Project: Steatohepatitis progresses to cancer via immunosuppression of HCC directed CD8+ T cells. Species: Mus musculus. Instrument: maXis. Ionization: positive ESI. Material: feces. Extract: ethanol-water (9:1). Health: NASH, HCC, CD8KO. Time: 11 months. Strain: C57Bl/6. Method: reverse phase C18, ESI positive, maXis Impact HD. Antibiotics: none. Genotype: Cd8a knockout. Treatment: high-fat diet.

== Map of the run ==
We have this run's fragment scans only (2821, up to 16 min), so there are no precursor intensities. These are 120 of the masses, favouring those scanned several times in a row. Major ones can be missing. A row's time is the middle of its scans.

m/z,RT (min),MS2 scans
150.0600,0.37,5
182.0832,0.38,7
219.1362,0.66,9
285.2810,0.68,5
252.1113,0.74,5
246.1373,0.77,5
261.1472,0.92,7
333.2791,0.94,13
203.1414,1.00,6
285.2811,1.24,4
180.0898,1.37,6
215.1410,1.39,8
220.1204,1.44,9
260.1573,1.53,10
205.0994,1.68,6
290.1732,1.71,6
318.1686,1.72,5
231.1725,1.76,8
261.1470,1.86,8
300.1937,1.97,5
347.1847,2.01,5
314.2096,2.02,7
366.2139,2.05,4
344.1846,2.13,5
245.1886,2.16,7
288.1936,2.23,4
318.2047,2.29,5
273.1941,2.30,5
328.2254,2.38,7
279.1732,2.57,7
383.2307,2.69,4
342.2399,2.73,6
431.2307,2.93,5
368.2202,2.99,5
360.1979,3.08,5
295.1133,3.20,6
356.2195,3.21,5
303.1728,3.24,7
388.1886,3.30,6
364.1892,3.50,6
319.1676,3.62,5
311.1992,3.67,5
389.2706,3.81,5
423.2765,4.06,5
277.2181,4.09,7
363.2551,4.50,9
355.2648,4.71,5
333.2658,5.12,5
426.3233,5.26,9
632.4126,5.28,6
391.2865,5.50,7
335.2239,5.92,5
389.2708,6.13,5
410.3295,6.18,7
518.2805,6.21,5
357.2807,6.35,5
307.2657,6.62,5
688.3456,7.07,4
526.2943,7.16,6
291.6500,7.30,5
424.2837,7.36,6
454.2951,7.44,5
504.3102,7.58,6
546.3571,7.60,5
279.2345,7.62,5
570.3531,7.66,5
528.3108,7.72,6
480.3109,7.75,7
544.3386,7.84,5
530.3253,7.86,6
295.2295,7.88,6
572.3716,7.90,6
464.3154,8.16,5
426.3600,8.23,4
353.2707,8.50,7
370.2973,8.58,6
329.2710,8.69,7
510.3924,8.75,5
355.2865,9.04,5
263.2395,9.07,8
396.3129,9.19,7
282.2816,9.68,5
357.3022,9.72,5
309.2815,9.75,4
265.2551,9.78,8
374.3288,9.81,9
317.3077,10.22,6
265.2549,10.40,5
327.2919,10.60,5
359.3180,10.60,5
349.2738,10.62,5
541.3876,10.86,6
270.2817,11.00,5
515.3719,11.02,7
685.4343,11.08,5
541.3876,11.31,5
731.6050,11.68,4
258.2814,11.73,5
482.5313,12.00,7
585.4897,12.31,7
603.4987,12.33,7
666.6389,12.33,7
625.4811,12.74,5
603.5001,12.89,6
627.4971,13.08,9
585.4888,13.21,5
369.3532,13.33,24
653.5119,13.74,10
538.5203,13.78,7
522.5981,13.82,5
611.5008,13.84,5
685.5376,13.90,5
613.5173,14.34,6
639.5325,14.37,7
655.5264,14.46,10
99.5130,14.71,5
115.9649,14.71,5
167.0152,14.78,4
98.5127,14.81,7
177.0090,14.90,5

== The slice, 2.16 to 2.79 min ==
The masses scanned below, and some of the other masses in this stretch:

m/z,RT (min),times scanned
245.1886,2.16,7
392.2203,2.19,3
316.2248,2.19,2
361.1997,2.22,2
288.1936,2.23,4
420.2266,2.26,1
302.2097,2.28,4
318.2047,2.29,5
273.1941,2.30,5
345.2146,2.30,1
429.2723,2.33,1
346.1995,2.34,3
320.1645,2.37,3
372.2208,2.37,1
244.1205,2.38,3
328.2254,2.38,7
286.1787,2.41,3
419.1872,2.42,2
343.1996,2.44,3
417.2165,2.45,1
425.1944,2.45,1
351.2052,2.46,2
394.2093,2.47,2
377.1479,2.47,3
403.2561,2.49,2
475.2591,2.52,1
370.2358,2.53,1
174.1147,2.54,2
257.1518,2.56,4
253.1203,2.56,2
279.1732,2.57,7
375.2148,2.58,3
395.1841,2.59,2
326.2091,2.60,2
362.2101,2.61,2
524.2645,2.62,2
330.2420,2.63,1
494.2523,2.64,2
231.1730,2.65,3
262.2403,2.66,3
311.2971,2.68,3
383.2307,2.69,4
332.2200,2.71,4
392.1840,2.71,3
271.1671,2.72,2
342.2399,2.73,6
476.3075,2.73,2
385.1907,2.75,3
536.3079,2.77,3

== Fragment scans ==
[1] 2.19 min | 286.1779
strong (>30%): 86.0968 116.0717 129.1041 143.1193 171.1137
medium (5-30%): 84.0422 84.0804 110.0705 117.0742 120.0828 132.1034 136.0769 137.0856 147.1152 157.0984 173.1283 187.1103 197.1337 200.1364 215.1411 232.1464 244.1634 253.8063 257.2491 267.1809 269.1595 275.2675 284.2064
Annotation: Ion C13H24N3O4+, likely [M+H]+ of C13H23N3O4; structure open. (p = 0.91). Class: Carboxylic acids and derivatives.
Possible structures for C13H23N3O4 [M+H]+ (probability):
Gly-Leu-Pro, CC(C)CC(NC(=O)CN)C(=O)N1CCCC1C(=O)O 0.26
Gly-Ile-Pro, CCC(C)C(NC(=O)CN)C(=O)N1CCCC1C(=O)O 0.11
CC(C)CC(N)C(=O)NCC(=O)N1CCCC1C(=O)O 0.05
none of these 0.58
Fragment ions:
84.0804: C5H10N+
86.0968: C5H12N+
110.0705: C5H8N3+
116.0717: C5H10NO2+
120.0828: C8H10N+
129.1041: C6H13N2O+
132.1034: C6H14NO2+
136.0769: C8H10NO+
143.1193: C7H15N2O+
147.1152: C6H15N2O2+
157.0984: C7H13N2O2+
171.1137: C8H15N2O2+
173.1283: C8H17N2O2+
187.1103: C8H15N2O3+ loss of C5H9NO
215.1411: C10H19N2O3+ loss of C3H5NO
232.1464: C13H18N3O+ loss of 3 H2O

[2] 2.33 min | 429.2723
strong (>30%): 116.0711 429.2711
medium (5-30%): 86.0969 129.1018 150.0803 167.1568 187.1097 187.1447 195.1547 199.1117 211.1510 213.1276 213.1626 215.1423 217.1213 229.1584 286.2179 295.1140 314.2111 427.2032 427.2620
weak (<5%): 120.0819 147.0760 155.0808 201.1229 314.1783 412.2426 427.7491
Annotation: Ion C20H37N4O6+, likely [M+H]+ of C20H36N4O6; structure open. (p = 0.95).
Fragment ions:
86.0969: C5H12N+
116.0711: C5H10NO2+
120.0819: C8H10N+
129.1018: C6H13N2O+
147.0760: C5H11N2O3+
155.0808: C7H11N2O2+
167.1568: C10H19N2+
187.1097: C8H15N2O3+
187.1447: C9H19N2O2+
199.1117: C14H15O+
201.1229: C9H17N2O3+
211.1510: C16H19+
213.1276: C15H17O+
286.2179: C19H28NO+
314.1783: C19H24NO3+
314.2111: C15H28N3O4+
412.2426: C20H34N3O6+ loss of NH3
429.2711: C20H37N4O6+ (precursor)

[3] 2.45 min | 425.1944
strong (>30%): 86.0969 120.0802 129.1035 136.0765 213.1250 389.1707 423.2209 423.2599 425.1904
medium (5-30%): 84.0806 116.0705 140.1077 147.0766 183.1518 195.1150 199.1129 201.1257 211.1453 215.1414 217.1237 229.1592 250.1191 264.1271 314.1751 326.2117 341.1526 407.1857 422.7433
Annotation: Ion C20H29N2O8+, likely [M+H]+ of C20H28N2O8; structure open. This scan alone may not settle the call. (p = 0.71).
Possible structures for C20H28N2O8 [M+H]+ (probability):
O=C(CNC(Cc1ccccc1)C(=O)N1CCCC1C(=O)O)C(O)C(O)C(O)CO (in silico) 0.08
O=C(O)C1CCCN1C(=O)C(Cc1ccccc1)NCC1(O)OC(CO)C(O)C1O (in silico) 0.03
none of these 0.89
Fragment ions:
84.0806: C5H10N+
86.0969: C5H12N+
116.0705: C5H10NO2+
120.0802: C8H10N+
129.1035: C6H13N2O+
136.0765: C8H10NO+
140.1077: C8H14NO+
147.0766: C5H11N2O3+
183.1518: C10H19N2O+
195.1150: C10H15N2O2+
199.1129: C14H15O+
201.1257: C9H17N2O3+
211.1453: C11H19N2O2+
213.1250: C10H17N2O3+
215.1414: C10H19N2O3+
217.1237: C14H17O2+
229.1592: C16H21O+
314.1751: C19H24NO3+
341.1526: C19H21N2O4+
389.1707: C20H25N2O6+ loss of 2 H2O
407.1857: C20H27N2O7+ loss of H2O
425.1904: C20H29N2O8+ (precursor)

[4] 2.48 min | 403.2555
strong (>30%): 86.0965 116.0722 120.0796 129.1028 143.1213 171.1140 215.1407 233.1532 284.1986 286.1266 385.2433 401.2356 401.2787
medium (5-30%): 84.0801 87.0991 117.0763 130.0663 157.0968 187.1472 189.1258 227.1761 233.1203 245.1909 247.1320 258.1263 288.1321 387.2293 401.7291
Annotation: Ion C18H35N4O6+, likely [M+H]+ of C18H34N4O6; structure open. (p = 0.93).
Fragment ions:
84.0801: C5H10N+
86.0965: C5H12N+
116.0722: C5H10NO2+
120.0796: C8H10N+
129.1028: C6H13N2O+
130.0663: C9H8N+
157.0968: C7H13N2O2+
171.1140: C8H15N2O2+
189.1258: C8H17N2O3+
215.1407: C10H19N2O3+
227.1761: C12H23N2O2+
284.1986: C14H26N3O3+
286.1266: C13H20NO6+
385.2433: C18H33N4O5+ loss of H2O
387.2293: C17H31N4O6+ loss of CH4

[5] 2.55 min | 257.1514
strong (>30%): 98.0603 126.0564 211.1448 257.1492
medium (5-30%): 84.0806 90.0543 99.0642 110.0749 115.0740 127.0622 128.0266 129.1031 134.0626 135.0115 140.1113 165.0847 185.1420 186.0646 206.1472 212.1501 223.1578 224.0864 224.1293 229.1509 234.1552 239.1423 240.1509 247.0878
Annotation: Ion C12H21N2O4+, likely [M+H]+ of C12H20N2O4; structure open. (p = 0.88). Class: Carboxylic acids and derivatives.
Fragment ions:
84.0806: C5H10N+
90.0543: C3H8NO2+
98.0603: C5H8NO+
126.0564: C6H8NO2+
129.1031: C6H13N2O+
134.0626: C8H8NO+
211.1448: C11H19N2O2+ loss of CH2O2
239.1423: C12H19N2O3+ loss of H2O
257.1492: C12H21N2O4+ (precursor)

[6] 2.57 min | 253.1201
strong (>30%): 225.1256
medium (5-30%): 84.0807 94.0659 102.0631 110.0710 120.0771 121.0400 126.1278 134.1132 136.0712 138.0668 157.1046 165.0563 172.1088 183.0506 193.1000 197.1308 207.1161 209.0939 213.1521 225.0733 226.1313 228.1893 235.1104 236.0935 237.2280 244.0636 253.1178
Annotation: Ion C12H17N2O4+, likely [M+H]+ of C12H16N2O4; structure open. (p = 0.78).
Fragment ions:
84.0807: C5H10N+
94.0659: C6H8N+
121.0400: C6H5N2O+
165.0563: C9H9O3+ loss of C3H8N2O
193.1000: C10H13N2O2+ loss of C2H4O2
197.1308: C10H17N2O2+ loss of C2O2
207.1161: C11H15N2O2+ loss of CH2O2
209.0939: C10H13N2O3+ loss of C2H4O
225.1256: C11H17N2O3+ loss of CO
235.1104: C12H15N2O3+ loss of H2O
236.0935: C12H14NO4+ loss of NH3
253.1178: C12H17N2O4+ (precursor)

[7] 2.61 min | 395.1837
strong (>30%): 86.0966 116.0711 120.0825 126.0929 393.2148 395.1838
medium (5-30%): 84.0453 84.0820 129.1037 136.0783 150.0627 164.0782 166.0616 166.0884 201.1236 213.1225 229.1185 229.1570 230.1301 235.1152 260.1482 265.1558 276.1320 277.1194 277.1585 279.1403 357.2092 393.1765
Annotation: Low-mass fragments fit 116.0711 C5H10NO2+, 86.0966 C5H12N+, 84.0820 C5H10N+. Possible markers: 86.0966 (leucine or isoleucine immonium), 84.0820 (lysine or pipecolate immonium).

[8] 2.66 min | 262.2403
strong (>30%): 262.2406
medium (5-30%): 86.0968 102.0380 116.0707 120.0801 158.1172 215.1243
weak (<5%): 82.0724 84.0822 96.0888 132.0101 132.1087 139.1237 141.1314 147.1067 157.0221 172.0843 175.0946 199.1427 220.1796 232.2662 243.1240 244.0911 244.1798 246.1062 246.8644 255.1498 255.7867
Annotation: Low-mass fragments fit 86.0968 C5H12N+. Possible markers: 86.0968 (leucine or isoleucine immonium).

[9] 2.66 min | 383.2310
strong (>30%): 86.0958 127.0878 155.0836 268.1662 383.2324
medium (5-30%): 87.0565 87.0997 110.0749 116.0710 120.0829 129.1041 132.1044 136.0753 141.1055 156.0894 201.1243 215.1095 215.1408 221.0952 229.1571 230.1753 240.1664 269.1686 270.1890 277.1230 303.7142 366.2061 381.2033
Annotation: Ion C18H31N4O5+, likely [M+H]+ of C18H30N4O5; structure open. (p = 0.80).
Fragment ions:
86.0958: C5H12N+
87.0565: C3H7N2O+
116.0710: C5H10NO2+
120.0829: C8H10N+
127.0878: C6H11N2O+
129.1041: C6H13N2O+
132.1044: C6H14NO2+
136.0753: C8H10NO+
155.0836: C7H11N2O2+
201.1243: C9H17N2O3+
215.1408: C10H19N2O3+
229.1571: C11H21N2O3+
230.1753: C12H24NO3+
268.1662: C13H22N3O3+
366.2061: C18H28N3O5+ loss of NH3
383.2324: C18H31N4O5+ (precursor)

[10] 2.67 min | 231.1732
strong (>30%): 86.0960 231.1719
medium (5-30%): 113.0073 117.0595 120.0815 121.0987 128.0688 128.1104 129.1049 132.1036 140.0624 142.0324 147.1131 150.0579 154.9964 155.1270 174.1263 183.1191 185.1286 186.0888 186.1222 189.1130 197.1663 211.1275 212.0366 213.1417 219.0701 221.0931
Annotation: Tentative composition C11H23N2O3+. This scan alone may not settle the call.

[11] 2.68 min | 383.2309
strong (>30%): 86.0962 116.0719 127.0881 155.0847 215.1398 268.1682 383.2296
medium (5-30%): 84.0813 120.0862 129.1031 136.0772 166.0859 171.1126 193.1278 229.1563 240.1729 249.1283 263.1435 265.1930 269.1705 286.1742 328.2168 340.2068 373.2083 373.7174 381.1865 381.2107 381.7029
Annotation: Ion C18H31N4O5+, likely [M+H]+ of C18H30N4O5; structure open. (p = 0.81).
Fragment ions:
84.0813: C5H10N+
86.0962: C5H12N+
116.0719: C5H10NO2+
127.0881: C6H11N2O+
129.1031: C6H13N2O+
136.0772: C8H10NO+
155.0847: C12H11+
171.1126: C8H15N2O2+
215.1398: C10H19N2O3+
229.1563: C11H21N2O3+
240.1729: C12H22N3O2+
265.1930: C15H25N2O2+
268.1682: C13H22N3O3+
328.2168: C17H30NO5+ loss of CHN3
383.2296: C18H31N4O5+ (precursor)

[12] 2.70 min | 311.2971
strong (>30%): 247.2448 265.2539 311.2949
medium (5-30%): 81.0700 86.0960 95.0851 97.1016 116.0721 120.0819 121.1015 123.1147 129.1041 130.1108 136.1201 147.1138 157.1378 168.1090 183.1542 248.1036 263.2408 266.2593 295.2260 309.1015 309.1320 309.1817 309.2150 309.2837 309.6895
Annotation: Losses from the precursor: C2H6O to 265.2539. Low-mass fragments fit 97.1016 C7H13+, 86.0960 C5H12N+. Possible markers: 86.0960 (leucine or isoleucine immonium).

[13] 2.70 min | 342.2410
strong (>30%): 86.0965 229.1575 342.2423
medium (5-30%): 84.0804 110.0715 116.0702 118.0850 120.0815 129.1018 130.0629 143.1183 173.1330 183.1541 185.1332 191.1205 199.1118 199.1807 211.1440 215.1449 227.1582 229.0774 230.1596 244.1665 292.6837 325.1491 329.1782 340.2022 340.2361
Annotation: Tentatively diprotin A, CCC(C)C(N)C(=O)N1CCCC1C(=O)NC(C(=O)O)C(C)CC or a related isomer (C17H31N3O4, [M+H]+). (p = 0.58). Class: Carboxylic acids and derivatives.
Possible structures for C17H31N3O4 [M+H]+ (probability):
diprotin A, CCC(C)C(N)C(=O)N1CCCC1C(=O)NC(C(=O)O)C(C)CC 0.32
Ile-Ile-Pro, CCC(C)C(N)C(=O)NC(C(=O)N1CCCC1C(=O)O)C(C)CC 0.07
Leu-Ile-Pro, CCC(C)C(NC(=O)C(N)CC(C)C)C(=O)N1CCCC1C(=O)O 0.06
Leu-Pro-Ile, CCC(C)C(NC(=O)C1CCCN1C(=O)C(N)CC(C)C)C(=O)O 0.05
Ile-Leu-Pro, CCC(C)C(N)C(=O)NC(CC(C)C)C(=O)N1CCCC1C(=O)O 0.04
none of these 0.46
Fragment ions:
84.0804: C5H10N+
86.0965: C5H12N+
110.0715: C5H8N3+
116.0702: C5H10NO2+
120.0815: C8H10N+
129.1018: C6H13N2O+
130.0629: C4H8N3O2+
143.1183: C7H15N2O+
173.1330: C13H17+
185.1332: C14H17+
199.1118: C14H15O+
199.1807: C11H23N2O+
211.1440: C11H19N2O2+
215.1449: C15H19O+
227.1582: C15H19N2+
244.1665: C11H22N3O3+ loss of C6H10O
342.2423: C17H32N3O4+ (precursor)

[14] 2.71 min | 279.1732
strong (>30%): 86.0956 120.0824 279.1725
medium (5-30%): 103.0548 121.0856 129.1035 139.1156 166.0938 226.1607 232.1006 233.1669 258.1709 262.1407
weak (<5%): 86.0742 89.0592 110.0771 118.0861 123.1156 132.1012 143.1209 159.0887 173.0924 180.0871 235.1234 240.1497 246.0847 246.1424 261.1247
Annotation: Tentatively H-Phe-Leu-OH, CC(C)CC(NC(=O)C(N)Cc1ccccc1)C(=O)O or a related isomer (C15H22N2O3, [M+H]+). (p = 0.52). Class: Carboxylic acids and derivatives.
Fragment ions:
86.0956: C5H12N+
103.0548: C8H7+
118.0861: C5H12NO2+
120.0824: C8H10N+
123.1156: C9H15+
129.1035: C6H13N2O+
173.0924: C7H13N2O3+
233.1669: C14H21N2O+ loss of CH2O2
279.1725: C15H23N2O3+ (precursor)

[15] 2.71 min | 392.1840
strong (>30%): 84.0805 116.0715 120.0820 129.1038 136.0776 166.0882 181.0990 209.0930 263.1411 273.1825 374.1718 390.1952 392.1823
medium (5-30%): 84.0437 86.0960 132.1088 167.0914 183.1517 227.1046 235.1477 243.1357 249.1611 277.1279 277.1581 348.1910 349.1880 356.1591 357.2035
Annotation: Ion C19H26N3O6+, likely [M+H]+ of C19H25N3O6; structure open. (p = 0.79).
Fragment ions:
84.0437: C4H6NO+
84.0805: C5H10N+
86.0960: C5H12N+
116.0715: C5H10NO2+
120.0820: C8H10N+
129.1038: C6H13N2O+
136.0776: C8H10NO+
166.0882: C9H12NO2+
181.0990: C9H13N2O2+
183.1517: C10H19N2O+
209.0930: C10H13N2O3+
227.1046: C10H15N2O4+
243.1357: C11H19N2O4+
249.1611: C14H21N2O2+
263.1411: C14H19N2O3+
277.1581: C15H21N2O3+
348.1910: C18H26N3O4+ loss of CO2
356.1591: C19H22N3O4+ loss of 2 H2O
374.1718: C19H24N3O5+ loss of H2O
392.1823: C19H26N3O6+ (precursor)

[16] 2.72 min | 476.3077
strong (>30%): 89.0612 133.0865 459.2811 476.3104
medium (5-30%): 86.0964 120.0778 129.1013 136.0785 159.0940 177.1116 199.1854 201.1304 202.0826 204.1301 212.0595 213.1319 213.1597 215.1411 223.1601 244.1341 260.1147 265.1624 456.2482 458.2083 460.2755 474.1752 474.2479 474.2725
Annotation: Tentative composition C20H46NO11+. (p = 0.58).
Fragment ions:
89.0612: C4H9O2+
133.0865: C6H13O3+
177.1116: C8H17O4+
201.1304: C14H17O+
244.1341: C15H18NO2+
260.1147: C11H18NO6+
459.2811: C20H43O11+ loss of NH3
460.2755: C19H42NO11+ loss of CH4
476.3104: C20H46NO11+ (precursor)

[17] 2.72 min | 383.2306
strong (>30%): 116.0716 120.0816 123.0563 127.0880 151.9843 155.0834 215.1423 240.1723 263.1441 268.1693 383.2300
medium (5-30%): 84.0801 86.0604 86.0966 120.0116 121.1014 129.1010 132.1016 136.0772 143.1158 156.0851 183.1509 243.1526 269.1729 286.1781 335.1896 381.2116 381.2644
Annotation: Ion C18H31N4O5+, likely [M+H]+ of C18H30N4O5; structure open. (p = 0.89).
Fragment ions:
84.0801: C5H10N+
86.0604: C4H8NO+
86.0966: C5H12N+
116.0716: C5H10NO2+
120.0816: C8H10N+
121.1014: C9H13+
123.0563: C6H7N2O+
127.0880: C6H11N2O+
132.1016: C6H14NO2+
136.0772: C8H10NO+
155.0834: C7H11N2O2+
183.1509: C10H19N2O+
240.1723: C12H22N3O2+
243.1526: C15H19N2O+
286.1781: C13H24N3O4+ loss of C5H7NO
383.2300: C18H31N4O5+ (precursor)

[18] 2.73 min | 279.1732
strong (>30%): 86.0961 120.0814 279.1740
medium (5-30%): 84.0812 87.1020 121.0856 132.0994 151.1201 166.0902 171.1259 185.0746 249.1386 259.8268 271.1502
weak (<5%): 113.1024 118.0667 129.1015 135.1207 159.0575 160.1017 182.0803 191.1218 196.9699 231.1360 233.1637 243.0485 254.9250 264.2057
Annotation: Tentatively H-Phe-Leu-OH, CC(C)CC(NC(=O)C(N)Cc1ccccc1)C(=O)O or a related isomer (C15H22N2O3, [M+H]+). (p = 0.52). Class: Carboxylic acids and derivatives.
Fragment ions:
84.0812: C5H10N+
86.0961: C5H12N+
118.0667: C8H8N+
120.0814: C8H10N+
129.1015: C6H13N2O+
182.0803: C9H12NO3+ loss of C6H11N
233.1637: C14H21N2O+ loss of CH2O2
279.1740: C15H23N2O3+ (precursor)

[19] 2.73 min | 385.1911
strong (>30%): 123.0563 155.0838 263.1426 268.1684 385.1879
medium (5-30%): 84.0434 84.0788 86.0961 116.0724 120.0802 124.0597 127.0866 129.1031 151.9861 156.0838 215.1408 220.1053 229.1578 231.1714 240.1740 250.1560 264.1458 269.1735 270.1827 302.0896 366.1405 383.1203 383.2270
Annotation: Low-mass fragments fit 116.0724 C5H10NO2+, 86.0961 C5H12N+. Possible markers: 86.0961 (leucine or isoleucine immonium).

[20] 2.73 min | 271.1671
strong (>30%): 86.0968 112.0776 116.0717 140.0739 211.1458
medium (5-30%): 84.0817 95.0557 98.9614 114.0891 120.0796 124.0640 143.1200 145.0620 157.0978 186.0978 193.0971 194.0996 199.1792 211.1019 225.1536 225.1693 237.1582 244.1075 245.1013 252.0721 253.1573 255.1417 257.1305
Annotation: Ion C13H23N2O4+, likely [M+H]+ of C13H22N2O4; structure open. This scan alone may not settle the call. (p = 0.75).
Fragment ions:
84.0817: C5H10N+
86.0968: C5H12N+
112.0776: C6H10NO+
116.0717: C5H10NO2+
143.1200: C7H15N2O+
145.0620: C5H9N2O3+
157.0978: C7H13N2O2+
193.0971: C10H13N2O2+
199.1792: C11H23N2O+ loss of C2O3
211.1458: C11H19N2O2+ loss of C2H4O2
253.1573: C13H21N2O3+ loss of H2O

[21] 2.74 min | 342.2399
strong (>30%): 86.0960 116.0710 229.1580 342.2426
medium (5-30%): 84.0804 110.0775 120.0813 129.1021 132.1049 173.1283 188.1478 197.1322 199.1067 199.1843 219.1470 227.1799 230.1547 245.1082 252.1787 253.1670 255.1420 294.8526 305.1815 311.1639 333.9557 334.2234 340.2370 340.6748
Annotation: Ion C17H32N3O4+, likely [M+H]+ of C17H31N3O4; structure open. This scan alone may not settle the call. (p = 0.92).
Possible structures for C17H31N3O4 [M+H]+ (probability):
diprotin A, CCC(C)C(N)C(=O)N1CCCC1C(=O)NC(C(=O)O)C(C)CC 0.07
Ile-Ile-Pro, CCC(C)C(N)C(=O)NC(C(=O)N1CCCC1C(=O)O)C(C)CC 0.04
none of these 0.89
Fragment ions:
84.0804: C5H10N+
86.0960: C5H12N+
116.0710: C5H10NO2+
120.0813: C8H10N+
129.1021: C6H13N2O+
173.1283: C8H17N2O2+
197.1322: C15H17+
199.1067: C9H15N2O3+
230.1547: C15H20NO+
342.2426: C17H32N3O4+ (precursor)

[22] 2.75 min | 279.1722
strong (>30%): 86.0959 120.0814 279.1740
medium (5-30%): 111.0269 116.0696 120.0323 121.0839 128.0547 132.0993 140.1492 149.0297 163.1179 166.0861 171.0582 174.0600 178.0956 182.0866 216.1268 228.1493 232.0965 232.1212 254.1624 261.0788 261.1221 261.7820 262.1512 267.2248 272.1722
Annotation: Tentatively H-Leu-Phe-OH, CC(C)CC(N)C(=O)NC(Cc1ccccc1)C(=O)O or a related isomer (C15H22N2O3, [M+H]+). (p = 0.58). Class: Carboxylic acids and derivatives.
Possible structures for C15H22N2O3 [M+H]+ (probability):
H-Leu-Phe-OH, CC(C)CC(N)C(=O)NC(Cc1ccccc1)C(=O)O 0.17
H-Ile-Phe, CCC(C)C(N)C(=O)NC(Cc1ccccc1)C(=O)O 0.04
none of these 0.79
Fragment ions:
86.0959: C5H12N+
116.0696: C5H10NO2+
120.0814: C8H10N+
166.0861: C9H12NO2+
279.1740: C15H23N2O3+ (precursor)

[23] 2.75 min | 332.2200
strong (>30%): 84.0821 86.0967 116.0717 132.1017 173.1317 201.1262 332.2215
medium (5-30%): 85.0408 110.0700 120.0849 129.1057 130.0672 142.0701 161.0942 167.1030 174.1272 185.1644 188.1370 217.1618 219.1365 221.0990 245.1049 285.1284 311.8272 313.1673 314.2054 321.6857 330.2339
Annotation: Tentative composition C15H30N3O5+. (p = 0.56).
Possible structures for C15H29N3O5 [M+H]+ (probability):
Ser-Ile-Ile, CCC(C)C(NC(=O)C(NC(=O)C(N)CO)C(C)CC)C(=O)O 0.14
Ser-Ile-Leu, CCC(C)C(NC(=O)C(N)CO)C(=O)NC(CC(C)C)C(=O)O 0.08
Ser-Leu-Leu, CC(C)CC(NC(=O)C(CC(C)C)NC(=O)C(N)CO)C(=O)O 0.07
Ser-Leu-Ile, CCC(C)C(NC(=O)C(CC(C)C)NC(=O)C(N)CO)C(=O)O 0.07
Ile-Ser-Ile, CCC(C)C(N)C(=O)NC(CO)C(=O)NC(C(=O)O)C(C)CC 0.04
none of these 0.60
Fragment ions:
84.0821: C5H10N+
85.0408: C3H5N2O+
86.0967: C5H12N+
110.0700: C5H8N3+
116.0717: C5H10NO2+
130.0672: C9H8N+
132.1017: C6H14NO2+
161.0942: C6H13N2O3+
167.1030: C5H15N2O4+
173.1317: C13H17+
174.1272: C12H16N+
185.1644: C10H21N2O+
219.1365: C9H19N2O4+
314.2054: C15H28N3O4+ loss of H2O
332.2215: C15H30N3O5+ (precursor)

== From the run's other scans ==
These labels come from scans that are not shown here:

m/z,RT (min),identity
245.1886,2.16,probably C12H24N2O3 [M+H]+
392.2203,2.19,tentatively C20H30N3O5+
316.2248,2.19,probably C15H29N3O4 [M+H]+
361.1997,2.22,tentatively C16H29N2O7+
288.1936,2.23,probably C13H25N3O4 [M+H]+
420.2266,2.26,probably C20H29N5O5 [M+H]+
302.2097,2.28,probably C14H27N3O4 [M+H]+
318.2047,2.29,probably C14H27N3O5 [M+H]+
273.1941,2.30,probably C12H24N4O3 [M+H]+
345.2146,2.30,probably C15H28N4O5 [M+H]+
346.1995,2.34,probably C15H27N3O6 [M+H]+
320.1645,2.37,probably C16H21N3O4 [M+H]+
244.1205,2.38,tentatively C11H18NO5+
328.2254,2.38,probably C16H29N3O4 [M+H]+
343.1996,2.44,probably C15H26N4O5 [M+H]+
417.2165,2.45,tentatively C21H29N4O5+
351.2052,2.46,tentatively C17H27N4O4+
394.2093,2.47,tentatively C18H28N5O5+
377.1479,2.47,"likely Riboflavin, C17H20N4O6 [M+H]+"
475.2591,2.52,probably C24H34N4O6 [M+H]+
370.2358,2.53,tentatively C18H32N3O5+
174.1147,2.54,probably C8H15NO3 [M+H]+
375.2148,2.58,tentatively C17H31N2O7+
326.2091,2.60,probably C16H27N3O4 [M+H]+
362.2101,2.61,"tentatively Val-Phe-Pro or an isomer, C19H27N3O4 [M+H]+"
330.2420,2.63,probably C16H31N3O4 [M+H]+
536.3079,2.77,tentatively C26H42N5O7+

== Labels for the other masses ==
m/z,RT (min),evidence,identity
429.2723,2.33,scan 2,probably C20H36N4O6 [M+H]+
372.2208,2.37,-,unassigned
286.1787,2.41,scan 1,probably C13H23N3O4 [M+H]+
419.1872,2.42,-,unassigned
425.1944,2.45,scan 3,probably C20H28N2O8 [M+H]+
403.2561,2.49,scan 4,probably C18H34N4O6 [M+H]+
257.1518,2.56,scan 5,probably C12H20N2O4 [M+H]+
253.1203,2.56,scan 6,probably C12H16N2O4 [M+H]+
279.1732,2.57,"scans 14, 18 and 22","tentatively H-Phe-Leu-OH or an isomer, C15H22N2O3 [M+H]+"
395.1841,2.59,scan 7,unassigned
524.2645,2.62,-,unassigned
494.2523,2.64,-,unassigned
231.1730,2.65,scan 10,tentatively C11H23N2O3+
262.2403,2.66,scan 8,unassigned
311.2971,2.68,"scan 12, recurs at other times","unassigned (perhaps background, or a peak's tail)"
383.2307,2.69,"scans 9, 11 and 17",probably C18H30N4O5 [M+H]+
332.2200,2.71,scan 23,tentatively C15H30N3O5+
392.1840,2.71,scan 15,probably C19H25N3O6 [M+H]+
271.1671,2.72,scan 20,probably C13H22N2O4 [M+H]+
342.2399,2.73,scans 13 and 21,"tentatively diprotin A or an isomer, C17H31N3O4 [M+H]+"
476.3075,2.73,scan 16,tentatively C20H46NO11+
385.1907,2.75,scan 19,unassigned